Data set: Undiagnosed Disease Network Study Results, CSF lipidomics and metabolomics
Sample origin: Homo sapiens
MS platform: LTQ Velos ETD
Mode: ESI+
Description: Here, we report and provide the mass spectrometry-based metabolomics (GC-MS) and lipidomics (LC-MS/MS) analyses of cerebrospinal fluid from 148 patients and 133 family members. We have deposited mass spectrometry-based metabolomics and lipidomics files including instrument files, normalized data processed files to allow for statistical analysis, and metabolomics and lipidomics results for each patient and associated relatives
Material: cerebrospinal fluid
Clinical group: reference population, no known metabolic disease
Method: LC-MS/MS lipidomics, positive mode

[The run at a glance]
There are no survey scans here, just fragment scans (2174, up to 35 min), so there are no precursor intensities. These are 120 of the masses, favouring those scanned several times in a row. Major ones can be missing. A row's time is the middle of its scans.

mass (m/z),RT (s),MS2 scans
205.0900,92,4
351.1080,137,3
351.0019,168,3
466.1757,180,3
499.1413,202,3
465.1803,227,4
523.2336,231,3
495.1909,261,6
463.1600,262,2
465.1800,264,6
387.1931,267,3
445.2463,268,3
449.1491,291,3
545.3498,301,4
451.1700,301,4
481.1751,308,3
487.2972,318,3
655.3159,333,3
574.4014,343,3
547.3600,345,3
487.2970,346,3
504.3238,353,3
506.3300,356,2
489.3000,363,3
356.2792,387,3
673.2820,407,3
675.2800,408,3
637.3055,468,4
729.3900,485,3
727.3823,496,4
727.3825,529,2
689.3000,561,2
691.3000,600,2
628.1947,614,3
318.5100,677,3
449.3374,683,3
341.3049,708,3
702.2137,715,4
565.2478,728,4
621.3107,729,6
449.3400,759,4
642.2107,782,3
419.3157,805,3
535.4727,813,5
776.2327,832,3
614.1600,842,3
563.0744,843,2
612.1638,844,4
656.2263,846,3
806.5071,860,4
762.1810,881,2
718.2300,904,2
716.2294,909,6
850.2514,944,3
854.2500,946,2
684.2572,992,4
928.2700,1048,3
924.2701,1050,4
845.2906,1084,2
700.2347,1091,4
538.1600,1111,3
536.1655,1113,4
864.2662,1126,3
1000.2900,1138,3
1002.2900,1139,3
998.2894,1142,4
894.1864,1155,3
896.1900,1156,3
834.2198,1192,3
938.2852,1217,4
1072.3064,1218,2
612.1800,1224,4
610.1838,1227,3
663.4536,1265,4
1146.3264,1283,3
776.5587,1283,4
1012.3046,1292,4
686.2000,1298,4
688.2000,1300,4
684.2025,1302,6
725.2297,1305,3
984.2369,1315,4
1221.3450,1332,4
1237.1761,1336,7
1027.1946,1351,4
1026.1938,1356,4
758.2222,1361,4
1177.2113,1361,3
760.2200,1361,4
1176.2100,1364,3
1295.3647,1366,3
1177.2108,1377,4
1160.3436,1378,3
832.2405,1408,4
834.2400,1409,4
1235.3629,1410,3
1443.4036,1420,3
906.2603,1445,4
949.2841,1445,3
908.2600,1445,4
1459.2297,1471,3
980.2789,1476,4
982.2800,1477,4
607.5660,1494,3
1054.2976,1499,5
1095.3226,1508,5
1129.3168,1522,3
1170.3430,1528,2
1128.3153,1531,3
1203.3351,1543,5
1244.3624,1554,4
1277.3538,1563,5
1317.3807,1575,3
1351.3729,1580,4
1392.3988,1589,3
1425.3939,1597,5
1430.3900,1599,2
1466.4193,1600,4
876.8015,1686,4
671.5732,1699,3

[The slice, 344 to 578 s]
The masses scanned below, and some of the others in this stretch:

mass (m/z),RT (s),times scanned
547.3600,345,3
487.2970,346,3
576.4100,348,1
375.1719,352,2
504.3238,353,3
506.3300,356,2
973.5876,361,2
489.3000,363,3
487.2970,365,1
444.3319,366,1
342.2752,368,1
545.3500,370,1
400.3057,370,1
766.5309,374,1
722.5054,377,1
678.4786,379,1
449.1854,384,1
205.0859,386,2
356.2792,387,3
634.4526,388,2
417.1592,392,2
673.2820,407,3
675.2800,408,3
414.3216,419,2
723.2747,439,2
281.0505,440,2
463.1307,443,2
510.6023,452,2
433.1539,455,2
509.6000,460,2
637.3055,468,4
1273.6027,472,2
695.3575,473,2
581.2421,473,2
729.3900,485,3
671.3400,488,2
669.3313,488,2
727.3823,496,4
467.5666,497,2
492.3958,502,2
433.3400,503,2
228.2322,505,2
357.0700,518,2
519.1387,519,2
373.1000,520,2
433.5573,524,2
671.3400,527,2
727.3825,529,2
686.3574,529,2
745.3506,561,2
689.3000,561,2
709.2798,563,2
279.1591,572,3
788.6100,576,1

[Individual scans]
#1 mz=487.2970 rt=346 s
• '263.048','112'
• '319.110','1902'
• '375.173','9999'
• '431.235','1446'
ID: [M+H]+ of C29H43O4P; best candidate, uncertain: CC(C)(C)c1cc2c(c(C(C)(C)C)c1)OP(=O)(O)Oc1c(cc(C(C)(C)C)cc1C(C)(C)C)C2. Confidence 0.54.
Possible structures for C29H43O4P [M+H]+ (probability): CC(C)(C)c1cc2c(c(C(C)(C)C)c1)OP(=O)(O)Oc1c(cc(C(C)(C)C)cc1C(C)(C)C)C2 0.54; CC(C)(C)c1ccc2c(C(C)(C)C)c1Cc1c(C(C)(C)C)ccc(c1C(C)(C)C)OP(=O)(O)O2 0.04; COP1(=O)Oc2c(cc(C(C)(C)C)cc2C(C)(C)C)-c2cc(C(C)(C)C)cc(C(C)(C)C)c2O1 0.04; CC(C)(C)c1cc2c(c(C(C)(C)C)c1)Cc1c(cc(C(C)(C)C)cc1C(C)(C)C)OP(=O)(O)O2 0.04; other 0.34
Assigned peaks: 319.110 C17H20O4P+; 375.173 C21H28O4P+; 431.235 C25H36O4P+

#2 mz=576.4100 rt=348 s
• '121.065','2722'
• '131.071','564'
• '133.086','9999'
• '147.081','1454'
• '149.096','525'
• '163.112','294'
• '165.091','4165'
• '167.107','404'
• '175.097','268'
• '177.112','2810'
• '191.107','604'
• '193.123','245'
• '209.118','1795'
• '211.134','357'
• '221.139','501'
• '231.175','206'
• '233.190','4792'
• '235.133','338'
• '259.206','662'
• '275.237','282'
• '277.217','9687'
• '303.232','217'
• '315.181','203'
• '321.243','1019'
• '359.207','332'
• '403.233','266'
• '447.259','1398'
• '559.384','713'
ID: [M+NH4]+ of C30H54O9; best candidate, uncertain: Anapoe-X-114, CC(C)(C)CC(C)(C)c1ccc(OCCOCCOCCOCCOCCOCCOCCOCCO)cc1. Confidence 0.61.
Possible structures for C30H54O9 [M+NH4]+ (probability): Anapoe-X-114, CC(C)(C)CC(C)(C)c1ccc(OCCOCCOCCOCCOCCOCCOCCOCCO)cc1 0.61; other 0.39
Assigned peaks: 121.065 C8H9O+; 131.071 C6H11O3+; 133.086 C6H13O3+; 147.081 C10H11O+; 149.096 C10H13O+; 165.091 C10H13O2+; 167.107 C10H15O2+; 177.112 C8H17O4+; 191.107 C12H15O2+; 209.118 C12H17O3+; 221.139 C10H21O5+; 233.190 C16H25O+; 259.206 C18H27O+; 277.217 C18H29O2+; 447.259 C22H39O9+; 559.384 C30H55O9+

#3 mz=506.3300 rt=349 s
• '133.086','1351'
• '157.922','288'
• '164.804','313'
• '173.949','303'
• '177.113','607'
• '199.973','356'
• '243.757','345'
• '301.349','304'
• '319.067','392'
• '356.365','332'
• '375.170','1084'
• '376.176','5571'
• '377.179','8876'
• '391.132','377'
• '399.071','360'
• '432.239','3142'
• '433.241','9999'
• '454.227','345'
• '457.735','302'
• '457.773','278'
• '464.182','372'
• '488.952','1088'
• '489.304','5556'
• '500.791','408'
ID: Best ion formula, uncertain: C29H47NO4P+. What was isolated is the M+2 isotope of that ion.

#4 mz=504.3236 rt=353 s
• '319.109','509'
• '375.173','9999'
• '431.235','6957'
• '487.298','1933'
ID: Best ion formula, uncertain: C29H47NO4P+. Confidence 0.59.
Possible structures for C29H43O4P [M+NH4]+ (probability): CC(C)(C)c1cc2c(c(C(C)(C)C)c1)OP(=O)(O)Oc1c(cc(C(C)(C)C)cc1C(C)(C)C)C2 0.47; other 0.53
Assigned peaks: 319.109 C17H20O4P+; 375.173 C21H28O4P+; 431.235 C25H36O4P+; 487.298 C29H44O4P+

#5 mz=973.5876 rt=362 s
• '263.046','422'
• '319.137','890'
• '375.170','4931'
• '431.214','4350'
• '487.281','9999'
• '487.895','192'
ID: Best ion formula, uncertain: C58H87O8P2+. A better scan would help confirm this.

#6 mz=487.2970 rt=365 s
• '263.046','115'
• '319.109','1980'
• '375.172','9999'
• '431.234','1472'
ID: [M+H]+ of C29H43O4P; best candidate, uncertain: CC(C)(C)c1cc2c(c(C(C)(C)C)c1)OP(=O)(O)Oc1c(cc(C(C)(C)C)cc1C(C)(C)C)C2. Confidence 0.54.
Possible structures for C29H43O4P [M+H]+ (probability): CC(C)(C)c1cc2c(c(C(C)(C)C)c1)OP(=O)(O)Oc1c(cc(C(C)(C)C)cc1C(C)(C)C)C2 0.54; CC(C)(C)c1ccc2c(C(C)(C)C)c1Cc1c(C(C)(C)C)ccc(c1C(C)(C)C)OP(=O)(O)O2 0.04; COP1(=O)Oc2c(cc(C(C)(C)C)cc2C(C)(C)C)-c2cc(C(C)(C)C)cc(C(C)(C)C)c2O1 0.04; CC(C)(C)c1cc2c(c(C(C)(C)C)c1)Cc1c(cc(C(C)(C)C)cc1C(C)(C)C)OP(=O)(O)O2 0.04; other 0.34
Assigned peaks: 319.109 C17H20O4P+; 375.172 C21H28O4P+; 431.234 C25H36O4P+

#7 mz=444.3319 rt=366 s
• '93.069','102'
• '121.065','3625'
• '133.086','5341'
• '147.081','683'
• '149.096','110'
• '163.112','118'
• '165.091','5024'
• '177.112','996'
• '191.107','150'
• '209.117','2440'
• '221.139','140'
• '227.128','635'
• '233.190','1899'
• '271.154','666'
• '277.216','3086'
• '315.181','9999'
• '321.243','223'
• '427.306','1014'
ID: Likely CC(C)(C)CC(C)(C)c1ccc(OCCOCCOCCOCCOCCO)cc1 (C24H42O6, [M+NH4]+). Confidence 0.71. Class: Benzene and substituted derivatives.
Possible structures for C24H42O6 [M+NH4]+ (probability): CC(C)(C)CC(C)(C)c1ccc(OCCOCCOCCOCCOCCO)cc1 0.71; CCCCCC(C)(C)c1ccc(OCCOCCOCCOCCOCCO)cc1 0.04; other 0.25
Assigned peaks: 121.065 C8H9O+; 147.081 C10H11O+; 165.091 C10H13O2+; 209.117 C12H17O3+; 227.128 C12H19O4+; 233.190 C16H25O+ from *CCOc1ccc(C(C)(C)CC(C)(C)C)cc1; 271.154 C14H23O5+; 315.181 C16H27O6+ from *c1ccc(OCCOCCOCCOCCOCCO)cc1; 427.306 C24H43O6+

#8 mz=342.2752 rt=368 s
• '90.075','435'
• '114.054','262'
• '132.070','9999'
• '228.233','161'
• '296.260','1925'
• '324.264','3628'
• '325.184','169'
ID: Composition C18H36N3O3+; not identified further. A better scan would help confirm this.

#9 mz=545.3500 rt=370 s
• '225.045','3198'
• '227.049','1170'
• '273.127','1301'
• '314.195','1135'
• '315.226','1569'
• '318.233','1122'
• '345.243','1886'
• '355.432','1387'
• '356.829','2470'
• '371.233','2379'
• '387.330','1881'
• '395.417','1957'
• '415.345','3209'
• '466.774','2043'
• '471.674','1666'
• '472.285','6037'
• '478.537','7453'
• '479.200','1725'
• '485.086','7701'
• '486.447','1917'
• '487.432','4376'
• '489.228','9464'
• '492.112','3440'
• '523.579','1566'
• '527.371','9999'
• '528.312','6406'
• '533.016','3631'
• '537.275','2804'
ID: Best ion formula, uncertain: C31H50N2O4P+. This ion alone may not settle the call. Much of the strong signal is not assigned to this ion.

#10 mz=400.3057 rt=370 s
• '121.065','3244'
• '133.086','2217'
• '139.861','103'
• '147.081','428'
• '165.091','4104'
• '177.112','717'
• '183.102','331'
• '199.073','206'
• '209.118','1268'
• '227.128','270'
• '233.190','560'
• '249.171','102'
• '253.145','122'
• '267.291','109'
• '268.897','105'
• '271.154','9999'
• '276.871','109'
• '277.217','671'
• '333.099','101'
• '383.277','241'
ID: [M+NH4]+ of C22H38O5; best candidate, uncertain: Triton X-45(n=4), CC(C)(C)CC(C)(C)c1ccc(OCCOCCOCCOCCO)cc1. Confidence 0.62.
Possible structures for C22H38O5 [M+NH4]+ (probability): Triton X-45(n=4), CC(C)(C)CC(C)(C)c1ccc(OCCOCCOCCOCCO)cc1 0.62; CCCCCC(C)(C)c1ccc(OCCOCCOCCOCCO)cc1 0.04; other 0.34
Assigned peaks: 121.065 C8H9O+; 147.081 C10H11O+; 165.091 C10H13O2+; 209.118 C12H17O3+; 271.154 C14H23O5+

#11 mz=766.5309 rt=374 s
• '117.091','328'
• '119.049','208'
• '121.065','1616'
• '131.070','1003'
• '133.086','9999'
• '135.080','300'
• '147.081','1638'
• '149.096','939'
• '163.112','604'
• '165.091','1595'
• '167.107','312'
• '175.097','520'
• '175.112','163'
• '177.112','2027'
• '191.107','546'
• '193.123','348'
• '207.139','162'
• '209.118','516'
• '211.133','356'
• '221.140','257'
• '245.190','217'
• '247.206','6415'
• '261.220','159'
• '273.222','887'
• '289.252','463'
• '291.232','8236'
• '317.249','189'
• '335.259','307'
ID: Tentatively CCCCCCCCCc1ccc(OCCOCCOCCOCCOCCOCCOCCOCCOCCOCCOCCOCCO)cc1 or a related isomer (C39H72O13, [M+NH4]+). Confidence 0.53.
Possible structures for C39H72O13 [M+NH4]+ (probability): CCCCCCCCCc1ccc(OCCOCCOCCOCCOCCOCCOCCOCCOCCOCCOCCOCCO)cc1 0.36; CCC(C)CCC(CC)c1ccc(OCCOCCOCCOCCOCCOCCOCCOCCOCCOCCOCCOCCO)cc1 0.04; CCCCCCC(C)(C)c1ccc(OCCOCCOCCOCCOCCOCCOCCOCCOCCOCCOCCOCCO)cc1 0.03; other 0.57
Assigned peaks: 121.065 C8H9O+; 131.070 C6H11O3+; 133.086 C6H13O3+; 147.081 C10H11O+; 149.096 C10H13O+; 163.112 C11H15O+; 165.091 C10H13O2+; 175.097 C8H15O4+; 177.112 C8H17O4+; 191.107 C12H15O2+; 209.118 C12H17O3+; 247.206 C17H27O+; 273.222 C19H29O+; 289.252 C20H33O+; 291.232 C19H31O2+

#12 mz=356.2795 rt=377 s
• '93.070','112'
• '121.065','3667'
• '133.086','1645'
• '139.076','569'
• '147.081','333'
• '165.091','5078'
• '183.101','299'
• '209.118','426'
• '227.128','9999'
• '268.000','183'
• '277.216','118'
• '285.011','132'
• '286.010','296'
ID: Composition C20H38NO4+; not identified further. Confidence 1.00.
Assigned peaks: 121.065 C8H9O+; 139.076 C8H11O2+; 165.091 C10H13O2+; 227.128 C12H19O4+

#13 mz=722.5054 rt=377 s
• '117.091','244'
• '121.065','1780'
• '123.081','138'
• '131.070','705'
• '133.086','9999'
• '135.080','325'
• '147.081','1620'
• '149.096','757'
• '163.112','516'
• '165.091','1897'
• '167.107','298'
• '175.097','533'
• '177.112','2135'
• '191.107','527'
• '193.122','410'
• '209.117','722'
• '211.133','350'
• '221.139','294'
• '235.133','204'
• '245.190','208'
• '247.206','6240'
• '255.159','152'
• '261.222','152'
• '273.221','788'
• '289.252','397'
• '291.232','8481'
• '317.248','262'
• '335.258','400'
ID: Tentatively CCCCCCCCCc1ccc(OCCOCCOCCOCCOCCOCCOCCOCCOCCOCCOCCO)cc1 or a related isomer (C37H68O12, [M+NH4]+). Confidence 0.53.
Possible structures for C37H68O12 [M+NH4]+ (probability): CCCCCCCCCc1ccc(OCCOCCOCCOCCOCCOCCOCCOCCOCCOCCOCCO)cc1 0.39; CCCCCCC(C)(C)c1ccc(OCCOCCOCCOCCOCCOCCOCCOCCOCCOCCOCCO)cc1 0.05; CCC(C)CCC(CC)c1ccc(OCCOCCOCCOCCOCCOCCOCCOCCOCCOCCOCCO)cc1 0.05; CCCCCC(C)(CC)c1ccc(OCCOCCOCCOCCOCCOCCOCCOCCOCCOCCOCCO)cc1 0.04; other 0.47
Assigned peaks: 121.065 C8H9O+; 131.070 C6H11O3+; 133.086 C6H13O3+; 147.081 C10H11O+; 149.096 C10H13O+; 163.112 C11H15O+; 165.091 C10H13O2+; 175.097 C8H15O4+; 177.112 C8H17O4+; 191.107 C12H15O2+; 193.122 C12H17O2+; 209.117 C12H17O3+; 247.206 C17H27O+; 273.221 C19H29O+; 291.232 C19H31O2+; 335.258 C21H35O3+

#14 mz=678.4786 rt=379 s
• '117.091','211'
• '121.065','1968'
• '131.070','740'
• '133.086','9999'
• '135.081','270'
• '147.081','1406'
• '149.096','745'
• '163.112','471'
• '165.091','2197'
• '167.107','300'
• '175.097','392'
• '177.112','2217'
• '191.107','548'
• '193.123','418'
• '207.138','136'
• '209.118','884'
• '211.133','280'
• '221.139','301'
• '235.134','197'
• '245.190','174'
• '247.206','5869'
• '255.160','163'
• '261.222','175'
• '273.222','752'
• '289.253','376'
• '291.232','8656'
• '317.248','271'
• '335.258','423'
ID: Tentatively CCCCCCCCCc1ccc(OCCOCCOCCOCCOCCOCCOCCOCCOCCOCCO)cc1 or a related isomer (C35H64O11, [M+NH4]+). Confidence 0.53.
Possible structures for C35H64O11 [M+NH4]+ (probability): CCCCCCCCCc1ccc(OCCOCCOCCOCCOCCOCCOCCOCCOCCOCCO)cc1 0.34; CC(C)CC(C)CC(C)c1ccc(OCCOCCOCCOCCOCCOCCOCCOCCOCCOCCO)cc1 0.06; CCC(C)CCC(CC)c1ccc(OCCOCCOCCOCCOCCOCCOCCOCCOCCOCCO)cc1 0.06; CCCCCCC(C)(C)c1ccc(OCCOCCOCCOCCOCCOCCOCCOCCOCCOCCO)cc1 0.04; CC(C)CCCCCCc1ccc(OCCOCCOCCOCCOCCOCCOCCOCCOCCOCCO)cc1 0.03; other 0.47
Assigned peaks: 121.065 C8H9O+; 131.070 C6H11O3+; 133.086 C6H13O3+; 147.081 C10H11O+; 149.096 C10H13O+; 163.112 C11H15O+; 165.091 C10H13O2+; 177.112 C8H17O4+; 191.107 C12H15O2+; 193.123 C12H17O2+; 209.118 C12H17O3+; 247.206 C17H27O+; 273.222 C19H29O+; 291.232 C19H31O2+; 335.258 C21H35O3+

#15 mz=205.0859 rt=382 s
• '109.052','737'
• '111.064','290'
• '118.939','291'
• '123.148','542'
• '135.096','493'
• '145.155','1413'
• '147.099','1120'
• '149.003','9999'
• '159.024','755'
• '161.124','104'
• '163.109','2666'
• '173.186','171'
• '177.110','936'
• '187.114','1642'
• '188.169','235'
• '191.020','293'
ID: Best ion formula, uncertain: C12H13O3+. A better scan would help confirm this. Much of the strong signal is not assigned to this ion.

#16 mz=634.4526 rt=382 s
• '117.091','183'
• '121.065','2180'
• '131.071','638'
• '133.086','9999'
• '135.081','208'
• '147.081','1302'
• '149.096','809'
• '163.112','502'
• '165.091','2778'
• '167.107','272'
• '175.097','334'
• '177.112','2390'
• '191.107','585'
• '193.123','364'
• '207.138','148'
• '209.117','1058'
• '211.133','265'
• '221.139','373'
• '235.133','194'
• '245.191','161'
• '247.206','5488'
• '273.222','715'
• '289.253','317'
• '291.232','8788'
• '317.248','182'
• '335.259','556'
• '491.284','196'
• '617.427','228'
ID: [M+NH4]+ of C33H60O10; best candidate, uncertain: Nonoxynol-9, CCCCCCCCCc1ccc(OCCOCCOCCOCCOCCOCCOCCOCCOCCO)cc1. Confidence 0.52.
Possible structures for C33H60O10 [M+NH4]+ (probability): Nonoxynol-9, CCCCCCCCCc1ccc(OCCOCCOCCOCCOCCOCCOCCOCCOCCO)cc1 0.52; CCC(C)CCC(CC)c1ccc(OCCOCCOCCOCCOCCOCCOCCOCCOCCO)cc1 0.07; CCC(C)CC(C)(CC)c1ccc(OCCOCCOCCOCCOCCOCCOCCOCCOCCO)cc1 0.06; CCCCCCC(C)(C)c1ccc(OCCOCCOCCOCCOCCOCCOCCOCCOCCO)cc1 0.05; other 0.30
Assigned peaks: 121.065 C8H9O+; 131.071 C6H11O3+; 133.086 C6H13O3+; 147.081 C10H11O+; 149.096 C10H13O+; 163.112 C11H15O+; 165.091 C10H13O2+; 177.112 C8H17O4+; 191.107 C12H15O2+; 209.117 C12H17O3+; 247.206 C17H27O+; 273.222 C19H29O+; 291.232 C19H31O2+; 335.259 C21H35O3+

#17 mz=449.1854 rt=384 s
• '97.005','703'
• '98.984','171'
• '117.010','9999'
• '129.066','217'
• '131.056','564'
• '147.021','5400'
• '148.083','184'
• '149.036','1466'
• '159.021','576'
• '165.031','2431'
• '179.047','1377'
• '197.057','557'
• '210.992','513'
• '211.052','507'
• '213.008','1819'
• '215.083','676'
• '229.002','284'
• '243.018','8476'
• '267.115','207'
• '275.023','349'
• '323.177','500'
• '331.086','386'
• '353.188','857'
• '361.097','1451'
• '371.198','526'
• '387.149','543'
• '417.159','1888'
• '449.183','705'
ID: Best ion formula, uncertain: C20H35O7P2+. Confidence 0.58.
Assigned peaks: 97.005 CH6O3P+; 147.021 C5H8O3P+; 149.036 C5H10O3P+; 159.021 C6H8O3P+; 165.031 C5H10O4P+; 179.047 C6H12O4P+; 210.992 C5H9O5P2+; 211.052 C10H12O3P+; 213.008 C5H11O5P2+; 215.083 C10H16O3P+; 243.018 C6H13O6P2+; 323.177 C18H28O3P+; 353.188 C19H30O4P+; 361.097 C15H23O6P2+; 387.149 C18H29O5P2+; 417.159 C19H31O6P2+; 449.183 precursor

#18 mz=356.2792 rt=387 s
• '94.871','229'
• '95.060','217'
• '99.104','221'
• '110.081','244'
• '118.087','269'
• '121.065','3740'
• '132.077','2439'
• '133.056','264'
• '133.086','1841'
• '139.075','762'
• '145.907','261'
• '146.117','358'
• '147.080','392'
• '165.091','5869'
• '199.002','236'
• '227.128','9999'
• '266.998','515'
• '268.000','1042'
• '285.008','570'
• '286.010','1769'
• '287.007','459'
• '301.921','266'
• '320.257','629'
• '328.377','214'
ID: Composition C20H38NO4+; not identified further. Confidence 0.94.
Assigned peaks: 121.065 C8H9O+; 139.075 C8H11O2+; 165.091 C10H13O2+; 227.128 C12H19O4+

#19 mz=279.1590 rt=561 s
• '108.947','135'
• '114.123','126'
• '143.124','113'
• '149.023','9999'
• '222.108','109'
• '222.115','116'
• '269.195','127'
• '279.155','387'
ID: C16H23O4+; most likely C16H22O4 as [M+H]+. No structure assigned. Confidence 0.96.
Possible structures for C16H22O4 [M+H]+ (probability): Dibutyl phthalate, CCCCOC(=O)c1ccccc1C(=O)OCCCC 0.35; Diisobutyl phthalate, CC(C)COC(=O)c1ccccc1C(=O)OCC(C)C 0.07; Octyl hydrogen phthalate, CCCCCCCCOC(=O)c1ccccc1C(=O)O 0.06; other 0.52
Assigned peaks: 149.023 C8H5O3+

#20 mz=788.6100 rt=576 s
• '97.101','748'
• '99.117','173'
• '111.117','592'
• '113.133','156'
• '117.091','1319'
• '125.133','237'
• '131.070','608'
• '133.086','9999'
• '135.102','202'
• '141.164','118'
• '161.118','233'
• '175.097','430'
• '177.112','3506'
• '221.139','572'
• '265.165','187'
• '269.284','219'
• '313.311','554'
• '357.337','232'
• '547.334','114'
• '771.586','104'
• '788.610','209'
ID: Tentatively CCCCCCCCCCCCCCCCOCCOCCOCCOCCOCCOCCOCCOCCOCCOCCOCCOCCO or a related isomer (C40H82O13, [M+NH4]+). Confidence 0.58.
Assigned peaks: 97.101 C7H13+; 111.117 C8H15+; 117.091 C6H13O2+; 131.070 C6H11O3+; 133.086 C6H13O3+; 175.097 C8H15O4+; 177.112 C8H17O4+; 221.139 C10H21O5+; 313.311 C20H41O2+; 788.610 precursor

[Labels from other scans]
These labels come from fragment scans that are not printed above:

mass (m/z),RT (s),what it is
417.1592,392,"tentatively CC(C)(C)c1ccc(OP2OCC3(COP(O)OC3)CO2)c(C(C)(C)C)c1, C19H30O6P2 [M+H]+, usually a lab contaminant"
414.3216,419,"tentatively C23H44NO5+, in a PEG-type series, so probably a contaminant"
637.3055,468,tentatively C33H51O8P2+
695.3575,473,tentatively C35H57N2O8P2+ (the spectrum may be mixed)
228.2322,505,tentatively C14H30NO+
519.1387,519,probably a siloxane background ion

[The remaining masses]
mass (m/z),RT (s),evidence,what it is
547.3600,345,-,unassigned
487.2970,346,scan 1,"tentatively CC(C)(C)c1cc2c(c(C(C)(C)C)c1)OP(=O)(O)Oc1c(cc(C(C)(C)C)cc1C(C)(C)C)C2, C29H43O4P [M+H]+, usually a lab contaminant"
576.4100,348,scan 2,"tentatively Anapoe-X-114, C30H54O9 [M+NH4]+, usually a lab contaminant"
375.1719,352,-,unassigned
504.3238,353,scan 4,tentatively C29H47NO4P+
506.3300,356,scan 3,perhaps an isotope peak of C29H47NO4P+
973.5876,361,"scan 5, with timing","probably [2M+H]+ of the molecule that gives 487.2970 (C29H43O4P), usually a lab contaminant"
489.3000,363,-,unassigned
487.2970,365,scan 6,"tentatively CC(C)(C)c1cc2c(c(C(C)(C)C)c1)OP(=O)(O)Oc1c(cc(C(C)(C)C)cc1C(C)(C)C)C2, C29H43O4P [M+H]+, usually a lab contaminant"
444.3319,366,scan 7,"likely CC(C)(C)CC(C)(C)c1ccc(OCCOCCOCCOCCOCCO)cc1, C24H42O6 [M+NH4]+, usually a lab contaminant"
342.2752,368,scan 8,probably C18H36N3O3+
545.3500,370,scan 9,tentatively C31H50N2O4P+ (the spectrum may be mixed)
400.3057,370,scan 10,"tentatively Triton X-45(n=4), C22H38O5 [M+NH4]+, usually a lab contaminant"
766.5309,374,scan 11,"tentatively CCCCCCCCCc1ccc(OCCOCCOCCOCCOCCOCCOCCOCCOCCOCCOCCOCCO)cc1 or an isomer, C39H72O13 [M+NH4]+, usually a lab contaminant"
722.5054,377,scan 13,"tentatively CCCCCCCCCc1ccc(OCCOCCOCCOCCOCCOCCOCCOCCOCCOCCOCCO)cc1 or an isomer, C37H68O12 [M+NH4]+, usually a lab contaminant"
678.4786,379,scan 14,"tentatively CCCCCCCCCc1ccc(OCCOCCOCCOCCOCCOCCOCCOCCOCCOCCO)cc1 or an isomer, C35H64O11 [M+NH4]+, usually a lab contaminant"
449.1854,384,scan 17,tentatively C20H35O7P2+
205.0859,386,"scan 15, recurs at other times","tentatively C12H13O3+ (the spectrum may be mixed) (perhaps background, or a peak's tail)"
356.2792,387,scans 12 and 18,C20H38NO4+
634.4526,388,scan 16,"tentatively Nonoxynol-9, C33H60O10 [M+NH4]+, usually a lab contaminant"
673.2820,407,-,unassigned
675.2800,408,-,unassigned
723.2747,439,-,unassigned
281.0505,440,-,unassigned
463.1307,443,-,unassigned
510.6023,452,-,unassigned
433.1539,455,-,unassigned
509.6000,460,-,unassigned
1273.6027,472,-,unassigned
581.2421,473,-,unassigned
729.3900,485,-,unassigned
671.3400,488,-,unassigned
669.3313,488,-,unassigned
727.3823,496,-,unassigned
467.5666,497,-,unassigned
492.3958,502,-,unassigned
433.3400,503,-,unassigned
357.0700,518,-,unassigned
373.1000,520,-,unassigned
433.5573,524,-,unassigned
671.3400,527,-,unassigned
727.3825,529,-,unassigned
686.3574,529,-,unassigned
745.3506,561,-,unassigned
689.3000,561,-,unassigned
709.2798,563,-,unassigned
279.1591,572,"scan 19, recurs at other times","probably C16H22O4 [M+H]+ (perhaps background, or a peak's tail)"
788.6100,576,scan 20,"tentatively CCCCCCCCCCCCCCCCOCCOCCOCCOCCOCCOCCOCCOCCOCCOCCOCCOCCO or an isomer, C40H82O13 [M+NH4]+, usually a lab contaminant"

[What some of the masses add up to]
- At 365 s, 2 masses probably come from one molecule, tentatively CC(C)(C)c1cc2c(c(C(C)(C)C)c1)OP(=O)(O)Oc1c(cc(C(C)(C)C)cc1C(C)(C)C)C2 (C29H43O4P), usually a lab contaminant: 487.2970 [M+H]+ and 973.5876 [2M+H]+.